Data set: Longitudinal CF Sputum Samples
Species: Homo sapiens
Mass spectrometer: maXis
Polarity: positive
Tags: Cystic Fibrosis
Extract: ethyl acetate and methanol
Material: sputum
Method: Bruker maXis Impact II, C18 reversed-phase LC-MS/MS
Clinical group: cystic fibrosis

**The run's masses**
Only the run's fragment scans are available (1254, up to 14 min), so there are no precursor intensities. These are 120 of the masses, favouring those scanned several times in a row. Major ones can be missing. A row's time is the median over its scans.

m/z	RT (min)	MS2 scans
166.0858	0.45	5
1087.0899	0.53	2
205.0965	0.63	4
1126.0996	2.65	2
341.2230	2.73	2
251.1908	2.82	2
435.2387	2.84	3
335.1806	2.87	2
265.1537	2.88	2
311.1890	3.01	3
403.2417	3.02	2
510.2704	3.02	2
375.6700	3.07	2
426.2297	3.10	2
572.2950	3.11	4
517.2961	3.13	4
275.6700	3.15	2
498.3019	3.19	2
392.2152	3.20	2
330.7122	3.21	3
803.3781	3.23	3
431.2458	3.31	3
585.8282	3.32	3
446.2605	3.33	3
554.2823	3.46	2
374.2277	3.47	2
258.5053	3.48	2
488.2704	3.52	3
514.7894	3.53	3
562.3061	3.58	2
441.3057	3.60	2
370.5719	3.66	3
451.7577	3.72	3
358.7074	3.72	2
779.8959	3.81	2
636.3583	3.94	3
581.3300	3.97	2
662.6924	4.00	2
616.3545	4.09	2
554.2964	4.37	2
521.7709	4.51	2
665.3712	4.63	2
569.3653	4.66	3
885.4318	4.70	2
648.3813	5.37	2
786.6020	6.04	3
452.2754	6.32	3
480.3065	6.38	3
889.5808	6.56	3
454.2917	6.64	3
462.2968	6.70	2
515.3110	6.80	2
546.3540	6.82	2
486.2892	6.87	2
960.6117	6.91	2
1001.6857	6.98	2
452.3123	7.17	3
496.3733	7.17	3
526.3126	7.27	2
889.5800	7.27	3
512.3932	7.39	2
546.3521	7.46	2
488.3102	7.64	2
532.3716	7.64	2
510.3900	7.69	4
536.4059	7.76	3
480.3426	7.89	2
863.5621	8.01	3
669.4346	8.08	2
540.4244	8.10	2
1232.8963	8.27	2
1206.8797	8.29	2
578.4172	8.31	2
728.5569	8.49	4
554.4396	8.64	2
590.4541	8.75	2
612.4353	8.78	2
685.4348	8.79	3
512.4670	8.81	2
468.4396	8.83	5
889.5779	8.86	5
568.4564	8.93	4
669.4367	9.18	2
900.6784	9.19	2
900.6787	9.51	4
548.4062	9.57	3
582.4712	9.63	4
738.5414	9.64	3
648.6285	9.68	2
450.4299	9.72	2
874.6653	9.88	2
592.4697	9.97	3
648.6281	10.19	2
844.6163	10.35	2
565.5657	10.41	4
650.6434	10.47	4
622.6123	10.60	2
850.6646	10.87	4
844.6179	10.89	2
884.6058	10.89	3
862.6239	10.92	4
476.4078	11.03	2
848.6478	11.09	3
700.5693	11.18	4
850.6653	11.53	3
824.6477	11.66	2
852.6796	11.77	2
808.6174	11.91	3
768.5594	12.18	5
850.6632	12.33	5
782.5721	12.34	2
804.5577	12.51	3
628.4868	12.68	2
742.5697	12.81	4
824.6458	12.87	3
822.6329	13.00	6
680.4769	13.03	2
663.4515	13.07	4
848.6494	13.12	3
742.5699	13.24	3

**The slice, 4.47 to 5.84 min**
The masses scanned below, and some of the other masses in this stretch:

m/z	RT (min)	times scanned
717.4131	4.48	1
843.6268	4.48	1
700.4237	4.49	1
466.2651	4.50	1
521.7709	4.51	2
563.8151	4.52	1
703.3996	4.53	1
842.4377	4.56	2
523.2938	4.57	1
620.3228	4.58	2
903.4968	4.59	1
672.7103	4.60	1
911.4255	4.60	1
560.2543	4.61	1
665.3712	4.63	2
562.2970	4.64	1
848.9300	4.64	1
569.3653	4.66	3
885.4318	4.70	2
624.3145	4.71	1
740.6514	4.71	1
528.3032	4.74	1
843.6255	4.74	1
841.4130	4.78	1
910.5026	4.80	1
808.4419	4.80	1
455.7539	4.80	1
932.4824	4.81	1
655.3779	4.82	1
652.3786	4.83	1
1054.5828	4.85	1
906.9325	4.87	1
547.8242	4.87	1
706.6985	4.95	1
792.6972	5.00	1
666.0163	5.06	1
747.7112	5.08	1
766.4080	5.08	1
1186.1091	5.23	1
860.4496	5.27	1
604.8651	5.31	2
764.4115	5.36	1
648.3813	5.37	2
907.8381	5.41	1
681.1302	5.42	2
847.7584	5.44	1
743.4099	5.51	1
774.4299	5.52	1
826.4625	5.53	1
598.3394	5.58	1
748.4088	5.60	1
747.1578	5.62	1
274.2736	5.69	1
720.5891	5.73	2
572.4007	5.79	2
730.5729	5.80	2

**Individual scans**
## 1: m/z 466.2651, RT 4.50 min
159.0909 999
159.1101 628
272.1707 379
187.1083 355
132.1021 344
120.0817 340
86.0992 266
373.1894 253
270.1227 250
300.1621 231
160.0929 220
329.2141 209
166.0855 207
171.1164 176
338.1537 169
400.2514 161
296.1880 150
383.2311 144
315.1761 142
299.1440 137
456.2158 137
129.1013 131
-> Low-mass fragments fit 171.1164 C13H15+, 159.0909 C10H11N2+, 132.1021 C6H14NO2+. Possible markers: 159.0909 (tryptophan immonium). Formula: undetermined. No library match.

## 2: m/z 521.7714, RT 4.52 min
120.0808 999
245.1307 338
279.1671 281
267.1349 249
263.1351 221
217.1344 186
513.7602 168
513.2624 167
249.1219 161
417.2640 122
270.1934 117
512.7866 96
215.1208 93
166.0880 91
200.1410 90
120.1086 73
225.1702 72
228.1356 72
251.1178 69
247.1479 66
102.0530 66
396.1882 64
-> Low-mass fragments fit 120.0808 C8H10N+. Possible markers: 120.0808 (phenylalanine immonium). Formula: undetermined. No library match.

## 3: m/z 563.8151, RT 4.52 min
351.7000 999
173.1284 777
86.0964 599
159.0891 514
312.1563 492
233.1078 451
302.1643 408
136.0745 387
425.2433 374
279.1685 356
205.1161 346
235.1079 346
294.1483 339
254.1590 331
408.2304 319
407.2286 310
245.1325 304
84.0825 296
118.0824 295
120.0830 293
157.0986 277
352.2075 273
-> Low-mass fragments fit 173.1284 C8H17N2O2+, 86.0964 C5H12N+. Possible markers: 86.0964 (leucine or isoleucine immonium). Formula: undetermined. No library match.

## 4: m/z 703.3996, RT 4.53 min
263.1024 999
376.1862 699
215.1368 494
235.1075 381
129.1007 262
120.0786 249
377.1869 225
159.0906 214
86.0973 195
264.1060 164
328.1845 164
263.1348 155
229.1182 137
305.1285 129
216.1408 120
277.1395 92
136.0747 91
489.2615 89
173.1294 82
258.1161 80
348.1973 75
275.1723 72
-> Ion C35H55N6O9+, likely [M+H]+ of C35H54N6O9; structure open. This scan alone may not settle the call.
Peak assignments: 136.0747 C8H10NO+; 159.0906 C10H11N2+; 235.1075 C12H15N2O3+; 263.1348 C9H19N4O5+; 376.1862 C19H26N3O5+

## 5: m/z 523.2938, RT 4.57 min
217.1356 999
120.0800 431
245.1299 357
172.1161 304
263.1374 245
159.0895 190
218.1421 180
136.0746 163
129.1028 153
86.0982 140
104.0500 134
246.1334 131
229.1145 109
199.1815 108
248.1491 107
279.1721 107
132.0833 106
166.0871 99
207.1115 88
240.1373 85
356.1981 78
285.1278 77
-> Best ion formula, uncertain: C26H43N4O5S+.
Peak assignments: 104.0500 C7H6N+; 120.0800 C8H10N+; 129.1028 C6H13N2O+; 132.0833 C6H14NS+; 136.0746 C8H10NO+; 172.1161 C9H18NS+; 207.1115 C11H15N2O2+; 217.1356 C10H21N2OS+; 248.1491 C11H22NO5+; 263.1374 C14H19N2O3+; 285.1278 C21H17O+; 356.1981 C17H30N3O3S+

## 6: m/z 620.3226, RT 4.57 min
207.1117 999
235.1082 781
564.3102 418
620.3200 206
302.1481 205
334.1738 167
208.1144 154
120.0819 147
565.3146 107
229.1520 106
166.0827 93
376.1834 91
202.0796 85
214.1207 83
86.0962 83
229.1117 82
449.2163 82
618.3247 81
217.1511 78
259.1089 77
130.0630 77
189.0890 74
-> Low-mass fragments fit 86.0962 C5H12N+. Formula: undetermined. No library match.

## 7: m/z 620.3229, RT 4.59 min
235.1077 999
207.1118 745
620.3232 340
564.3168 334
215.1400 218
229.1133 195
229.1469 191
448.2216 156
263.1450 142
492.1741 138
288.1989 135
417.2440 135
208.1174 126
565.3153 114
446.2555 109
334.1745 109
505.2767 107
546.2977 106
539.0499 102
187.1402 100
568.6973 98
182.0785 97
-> Mass differences fit C8H13NO5 to 417.2440. Formula: undetermined. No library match.

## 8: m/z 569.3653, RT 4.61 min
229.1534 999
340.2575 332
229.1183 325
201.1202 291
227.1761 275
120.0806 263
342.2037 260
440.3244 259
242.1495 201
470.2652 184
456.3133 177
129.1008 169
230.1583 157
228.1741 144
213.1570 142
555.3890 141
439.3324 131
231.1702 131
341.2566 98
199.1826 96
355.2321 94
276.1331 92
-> Best ion formula, uncertain: C27H49N6O7+. This scan alone may not settle the call.
Peak assignments: 120.0806 C8H10N+; 228.1741 C16H22N+; 229.1534 C11H21N2O3+; 231.1702 C11H23N2O3+; 242.1495 C11H20N3O3+; 276.1331 C14H18N3O3+; 342.2037 C18H30O6+•; 355.2321 C17H31N4O4+

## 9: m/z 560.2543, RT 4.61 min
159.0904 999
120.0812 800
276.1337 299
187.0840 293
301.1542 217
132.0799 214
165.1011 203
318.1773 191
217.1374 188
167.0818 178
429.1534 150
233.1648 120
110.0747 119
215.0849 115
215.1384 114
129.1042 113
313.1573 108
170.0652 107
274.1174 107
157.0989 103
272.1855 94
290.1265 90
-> Ion C27H38N5O6S+, likely [M+H]+ of C27H37N5O6S; structure open. This scan alone may not settle the call.
Peak assignments: 120.0812 C8H10N+; 132.0799 C9H10N+; 159.0904 C10H11N2+; 165.1011 C9H13N2O+; 167.0818 C8H11N2O2+; 170.0652 C4H12NO6+; 215.1384 C10H19N2O3+; 217.1374 C10H21N2OS+; 233.1648 C14H21N2O+; 276.1337 C14H18N3O3+; 290.1265 C10H20N5O3S+; 318.1773 C12H24N5O5+

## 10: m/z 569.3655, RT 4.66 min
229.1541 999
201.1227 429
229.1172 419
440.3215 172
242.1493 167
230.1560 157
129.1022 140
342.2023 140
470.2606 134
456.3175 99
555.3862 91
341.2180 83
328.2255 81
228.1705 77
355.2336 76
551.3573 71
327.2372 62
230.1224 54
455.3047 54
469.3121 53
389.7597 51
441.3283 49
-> Best ion formula, uncertain: C27H49N6O7+. This scan alone may not settle the call.
Peak assignments: 129.1022 C6H13N2O+; 201.1227 C9H17N2O3+; 228.1705 C11H22N3O2+; 229.1172 C10H17N2O4+; 229.1541 C11H21N2O3+; 242.1493 C11H20N3O3+; 327.2372 C16H31N4O3+; 328.2255 C21H30NO2+; 341.2180 C16H29N4O4+; 342.2023 C16H28N3O5+; 355.2336 C17H31N4O4+; 440.3215 C22H42N5O4+; 441.3283 C19H45N4O7+; 456.3175 C22H42N5O5+; 469.3121 C22H41N6O5+; 470.2606 C21H36N5O7+ (C6H13N lost)

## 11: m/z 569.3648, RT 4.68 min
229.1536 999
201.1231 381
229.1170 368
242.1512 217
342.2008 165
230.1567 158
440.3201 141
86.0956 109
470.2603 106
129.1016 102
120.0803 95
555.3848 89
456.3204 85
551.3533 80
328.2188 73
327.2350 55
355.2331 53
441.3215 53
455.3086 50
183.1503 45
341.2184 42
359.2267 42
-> Best ion formula, uncertain: C27H49N6O7+. This scan alone may not settle the call.
Peak assignments: 86.0956 C5H12N+; 120.0803 C8H10N+; 129.1016 C6H13N2O+; 201.1231 C9H17N2O3+; 229.1170 C10H17N2O4+; 229.1536 C11H21N2O3+; 327.2350 C11H31N6O5+; 328.2188 C11H30N5O6+; 341.2184 C16H29N4O4+; 342.2008 C16H28N3O5+; 355.2331 C17H31N4O4+; 359.2267 C16H31N4O5+; 470.2603 C21H36N5O7+ (C6H13N lost); 551.3533 C27H47N6O6+ (H2O lost)

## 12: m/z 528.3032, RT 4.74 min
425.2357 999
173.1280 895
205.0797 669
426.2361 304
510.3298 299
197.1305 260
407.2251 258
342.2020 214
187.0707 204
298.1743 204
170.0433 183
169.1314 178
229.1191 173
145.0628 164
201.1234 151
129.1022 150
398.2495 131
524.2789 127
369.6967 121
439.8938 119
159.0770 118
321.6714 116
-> Low-mass fragments fit 173.1280 C8H17N2O2+, 129.1022 C6H13N2O+. Formula: undetermined. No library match.

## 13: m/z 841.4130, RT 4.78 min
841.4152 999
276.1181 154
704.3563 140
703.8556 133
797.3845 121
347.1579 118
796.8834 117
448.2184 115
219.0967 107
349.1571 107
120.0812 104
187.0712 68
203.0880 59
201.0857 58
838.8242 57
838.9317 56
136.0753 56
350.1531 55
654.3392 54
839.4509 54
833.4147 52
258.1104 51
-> Low-mass fragments fit 136.0753 C8H10NO+, 120.0812 C8H10N+. Possible markers: 136.0753 (tyrosine immonium), 120.0812 (phenylalanine immonium). Formula: undetermined. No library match.

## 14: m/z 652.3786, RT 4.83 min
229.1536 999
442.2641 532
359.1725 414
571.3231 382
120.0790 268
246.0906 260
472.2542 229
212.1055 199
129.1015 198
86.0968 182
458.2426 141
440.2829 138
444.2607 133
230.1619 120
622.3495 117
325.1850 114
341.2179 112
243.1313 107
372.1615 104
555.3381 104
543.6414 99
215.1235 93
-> Low-mass fragments fit 86.0968 C5H12N+. Possible markers: 86.0968 (leucine or isoleucine immonium). Formula candidates: C33H54N3O10+ 0.12. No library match.

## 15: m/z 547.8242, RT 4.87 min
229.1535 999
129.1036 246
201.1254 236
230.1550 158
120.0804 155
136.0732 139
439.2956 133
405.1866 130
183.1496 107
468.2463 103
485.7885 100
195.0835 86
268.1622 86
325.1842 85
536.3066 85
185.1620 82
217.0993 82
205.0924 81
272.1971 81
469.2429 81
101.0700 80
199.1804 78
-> Low-mass fragments fit 120.0804 C8H10N+, 101.0700 C4H9N2O+. Possible markers: 120.0804 (phenylalanine immonium). Formula: undetermined. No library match.

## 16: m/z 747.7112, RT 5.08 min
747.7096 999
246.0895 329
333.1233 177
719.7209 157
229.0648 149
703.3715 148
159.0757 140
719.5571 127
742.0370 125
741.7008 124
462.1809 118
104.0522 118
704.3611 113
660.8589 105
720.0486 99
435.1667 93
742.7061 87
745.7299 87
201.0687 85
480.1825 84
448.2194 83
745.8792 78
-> Low-mass fragments fit 159.0757 C6H11N2O3+. Formula: undetermined. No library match.

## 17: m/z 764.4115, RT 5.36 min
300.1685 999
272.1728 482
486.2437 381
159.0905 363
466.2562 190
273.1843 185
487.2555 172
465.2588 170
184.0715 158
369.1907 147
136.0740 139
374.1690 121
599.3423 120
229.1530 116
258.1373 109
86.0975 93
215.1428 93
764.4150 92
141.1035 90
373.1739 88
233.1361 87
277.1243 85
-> Ion C43H54N7O6+, likely [M+H]+ of C43H53N7O6; structure open.
Peak assignments: 136.0740 C6H8N4+•; 159.0905 C10H11N2+; 215.1428 C15H19O+; 273.1843 C18H25O2+; 277.1243 C8H17N6O5+; 369.1907 C20H25N4O3+; 487.2555 C25H35N4O6+; 599.3423 C30H45N7O6+•; 764.4150 C43H54N7O6+ precursor
Candidates for C43H53N7O6 [M+H]+, with the chance of each: CC(C)CC(NC(=O)C(CC(C)C)NC(=O)C(Cc1c[nH]c2ccccc12)NC(=O)C(Cc1ccccc1)NC(=O)C(N)Cc1c[nH]c2ccccc12)C(=O)O (15%); CCC(C)C(NC(=O)C(N)Cc1c[nH]c2ccccc12)C(=O)NC(Cc1c[nH]c2ccccc12)C(=O)NC(CC(C)C)C(=O)NC(Cc1ccccc1)C(=O)O (in silico) (9%); CCC(C)C(NC(=O)C(Cc1c[nH]c2ccccc12)NC(=O)C(N)CC(C)C)C(=O)NC(Cc1ccccc1)C(=O)NC(Cc1c[nH]c2ccccc12)C(=O)O (in silico) (4%); not listed (72%)

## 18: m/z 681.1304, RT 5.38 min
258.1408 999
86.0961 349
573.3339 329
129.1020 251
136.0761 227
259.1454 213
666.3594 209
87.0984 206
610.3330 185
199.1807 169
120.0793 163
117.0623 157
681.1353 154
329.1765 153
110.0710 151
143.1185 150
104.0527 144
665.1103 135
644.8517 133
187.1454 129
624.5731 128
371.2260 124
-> Low-mass fragments fit 129.1020 C6H13N2O+, 110.0710 C5H8N3+, 86.0961 C5H12N+. Possible markers: 110.0710 (histidine immonium), 86.0961 (leucine or isoleucine immonium). Formula: undetermined. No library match.

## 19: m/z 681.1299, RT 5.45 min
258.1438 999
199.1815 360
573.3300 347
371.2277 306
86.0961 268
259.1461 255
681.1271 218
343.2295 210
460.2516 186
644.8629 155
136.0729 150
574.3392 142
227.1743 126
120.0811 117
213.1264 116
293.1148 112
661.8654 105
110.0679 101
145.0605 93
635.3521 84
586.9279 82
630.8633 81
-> Low-mass fragments fit 145.0605 C5H9N2O3+, 120.0811 C8H10N+, 86.0961 C5H12N+. Possible markers: 86.0961 (leucine or isoleucine immonium). Formula: undetermined. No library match.

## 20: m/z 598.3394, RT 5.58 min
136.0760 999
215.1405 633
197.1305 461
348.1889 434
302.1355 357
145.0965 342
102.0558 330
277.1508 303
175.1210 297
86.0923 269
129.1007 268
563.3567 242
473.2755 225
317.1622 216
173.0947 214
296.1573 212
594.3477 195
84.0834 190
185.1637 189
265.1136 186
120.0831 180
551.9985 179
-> Low-mass fragments fit 145.0965 C6H13N2O2+, 136.0760 C8H10NO+. Possible markers: 136.0760 (tyrosine immonium). Formula: undetermined. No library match.

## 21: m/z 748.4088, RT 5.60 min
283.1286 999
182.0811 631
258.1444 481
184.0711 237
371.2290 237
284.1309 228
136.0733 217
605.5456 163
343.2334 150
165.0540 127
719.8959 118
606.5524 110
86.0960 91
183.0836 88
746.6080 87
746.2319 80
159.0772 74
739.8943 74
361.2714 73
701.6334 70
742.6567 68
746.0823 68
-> Low-mass fragments fit 86.0960 C5H12N+. Formula: undetermined. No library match.

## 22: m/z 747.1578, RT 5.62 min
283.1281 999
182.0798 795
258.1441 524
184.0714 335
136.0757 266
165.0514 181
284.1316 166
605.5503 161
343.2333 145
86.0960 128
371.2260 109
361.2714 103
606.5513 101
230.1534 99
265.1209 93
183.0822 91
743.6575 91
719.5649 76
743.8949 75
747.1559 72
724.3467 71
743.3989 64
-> Low-mass fragments fit 136.0757 C8H10NO+, 86.0960 C5H12N+. Possible markers: 136.0757 (tyrosine immonium). Formula: undetermined. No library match.

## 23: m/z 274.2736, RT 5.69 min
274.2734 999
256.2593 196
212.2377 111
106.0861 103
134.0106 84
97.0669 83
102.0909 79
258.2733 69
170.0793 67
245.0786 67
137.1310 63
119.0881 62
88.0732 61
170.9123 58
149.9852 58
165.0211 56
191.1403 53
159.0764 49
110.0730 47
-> Ion formula C16H36NO2+; adduct and structure open.

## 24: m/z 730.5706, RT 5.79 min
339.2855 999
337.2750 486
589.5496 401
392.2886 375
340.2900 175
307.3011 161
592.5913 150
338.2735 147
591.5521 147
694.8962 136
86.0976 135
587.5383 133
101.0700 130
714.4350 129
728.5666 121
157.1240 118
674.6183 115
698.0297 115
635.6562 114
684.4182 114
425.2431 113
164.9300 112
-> Best ion formula, uncertain: C41H81NO7P+.

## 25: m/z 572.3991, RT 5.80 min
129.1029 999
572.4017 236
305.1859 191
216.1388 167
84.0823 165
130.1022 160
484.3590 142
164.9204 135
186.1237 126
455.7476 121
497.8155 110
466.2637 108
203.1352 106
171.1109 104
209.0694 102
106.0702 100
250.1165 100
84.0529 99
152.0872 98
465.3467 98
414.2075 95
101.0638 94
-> Best ion formula, uncertain: C28H54N5O7+. This scan alone may not settle the call.
Peak assignments: 129.1029 C6H13N2O+; 186.1237 C8H16N3O2+; 209.0694 C11H7N5+•; 305.1859 C17H25N2O3+; 484.3590 C25H48N4O5+•; 572.4017 C28H54N5O7+ precursor

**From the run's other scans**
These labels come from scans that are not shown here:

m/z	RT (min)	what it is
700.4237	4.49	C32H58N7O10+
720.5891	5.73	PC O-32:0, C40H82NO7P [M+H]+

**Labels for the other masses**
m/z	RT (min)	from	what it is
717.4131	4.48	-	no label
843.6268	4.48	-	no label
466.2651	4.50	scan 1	no label
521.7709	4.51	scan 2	no label
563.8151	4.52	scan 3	no label
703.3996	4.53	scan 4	probably C35H54N6O9 [M+H]+
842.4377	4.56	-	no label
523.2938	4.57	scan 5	tentatively C26H43N4O5S+
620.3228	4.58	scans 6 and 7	no label
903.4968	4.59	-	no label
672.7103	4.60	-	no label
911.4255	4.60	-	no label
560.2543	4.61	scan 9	probably C27H37N5O6S [M+H]+
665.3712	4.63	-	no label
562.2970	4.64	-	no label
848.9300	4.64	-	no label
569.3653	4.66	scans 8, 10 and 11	tentatively C27H49N6O7+
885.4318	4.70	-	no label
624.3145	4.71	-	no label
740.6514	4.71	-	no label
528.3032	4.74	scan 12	no label
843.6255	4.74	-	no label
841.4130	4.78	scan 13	no label
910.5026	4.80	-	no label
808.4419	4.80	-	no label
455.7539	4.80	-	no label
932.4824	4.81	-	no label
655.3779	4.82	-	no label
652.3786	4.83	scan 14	no label
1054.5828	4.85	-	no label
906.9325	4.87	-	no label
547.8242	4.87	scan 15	no label
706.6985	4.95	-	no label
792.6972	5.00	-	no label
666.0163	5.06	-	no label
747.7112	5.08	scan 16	no label
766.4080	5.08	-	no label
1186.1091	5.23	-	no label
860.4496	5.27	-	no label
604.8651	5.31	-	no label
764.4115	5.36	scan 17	probably C43H53N7O6 [M+H]+
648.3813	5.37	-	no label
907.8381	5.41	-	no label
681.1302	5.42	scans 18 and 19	no label
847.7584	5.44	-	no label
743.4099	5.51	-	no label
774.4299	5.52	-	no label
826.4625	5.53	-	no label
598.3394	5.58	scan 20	no label
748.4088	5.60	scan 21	no label
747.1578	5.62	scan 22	no label
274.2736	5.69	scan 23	probably C16H36NO2+
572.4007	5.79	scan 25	tentatively C28H54N5O7+
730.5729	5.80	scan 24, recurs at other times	tentatively C41H81NO7P+ (perhaps background, or a peak's tail)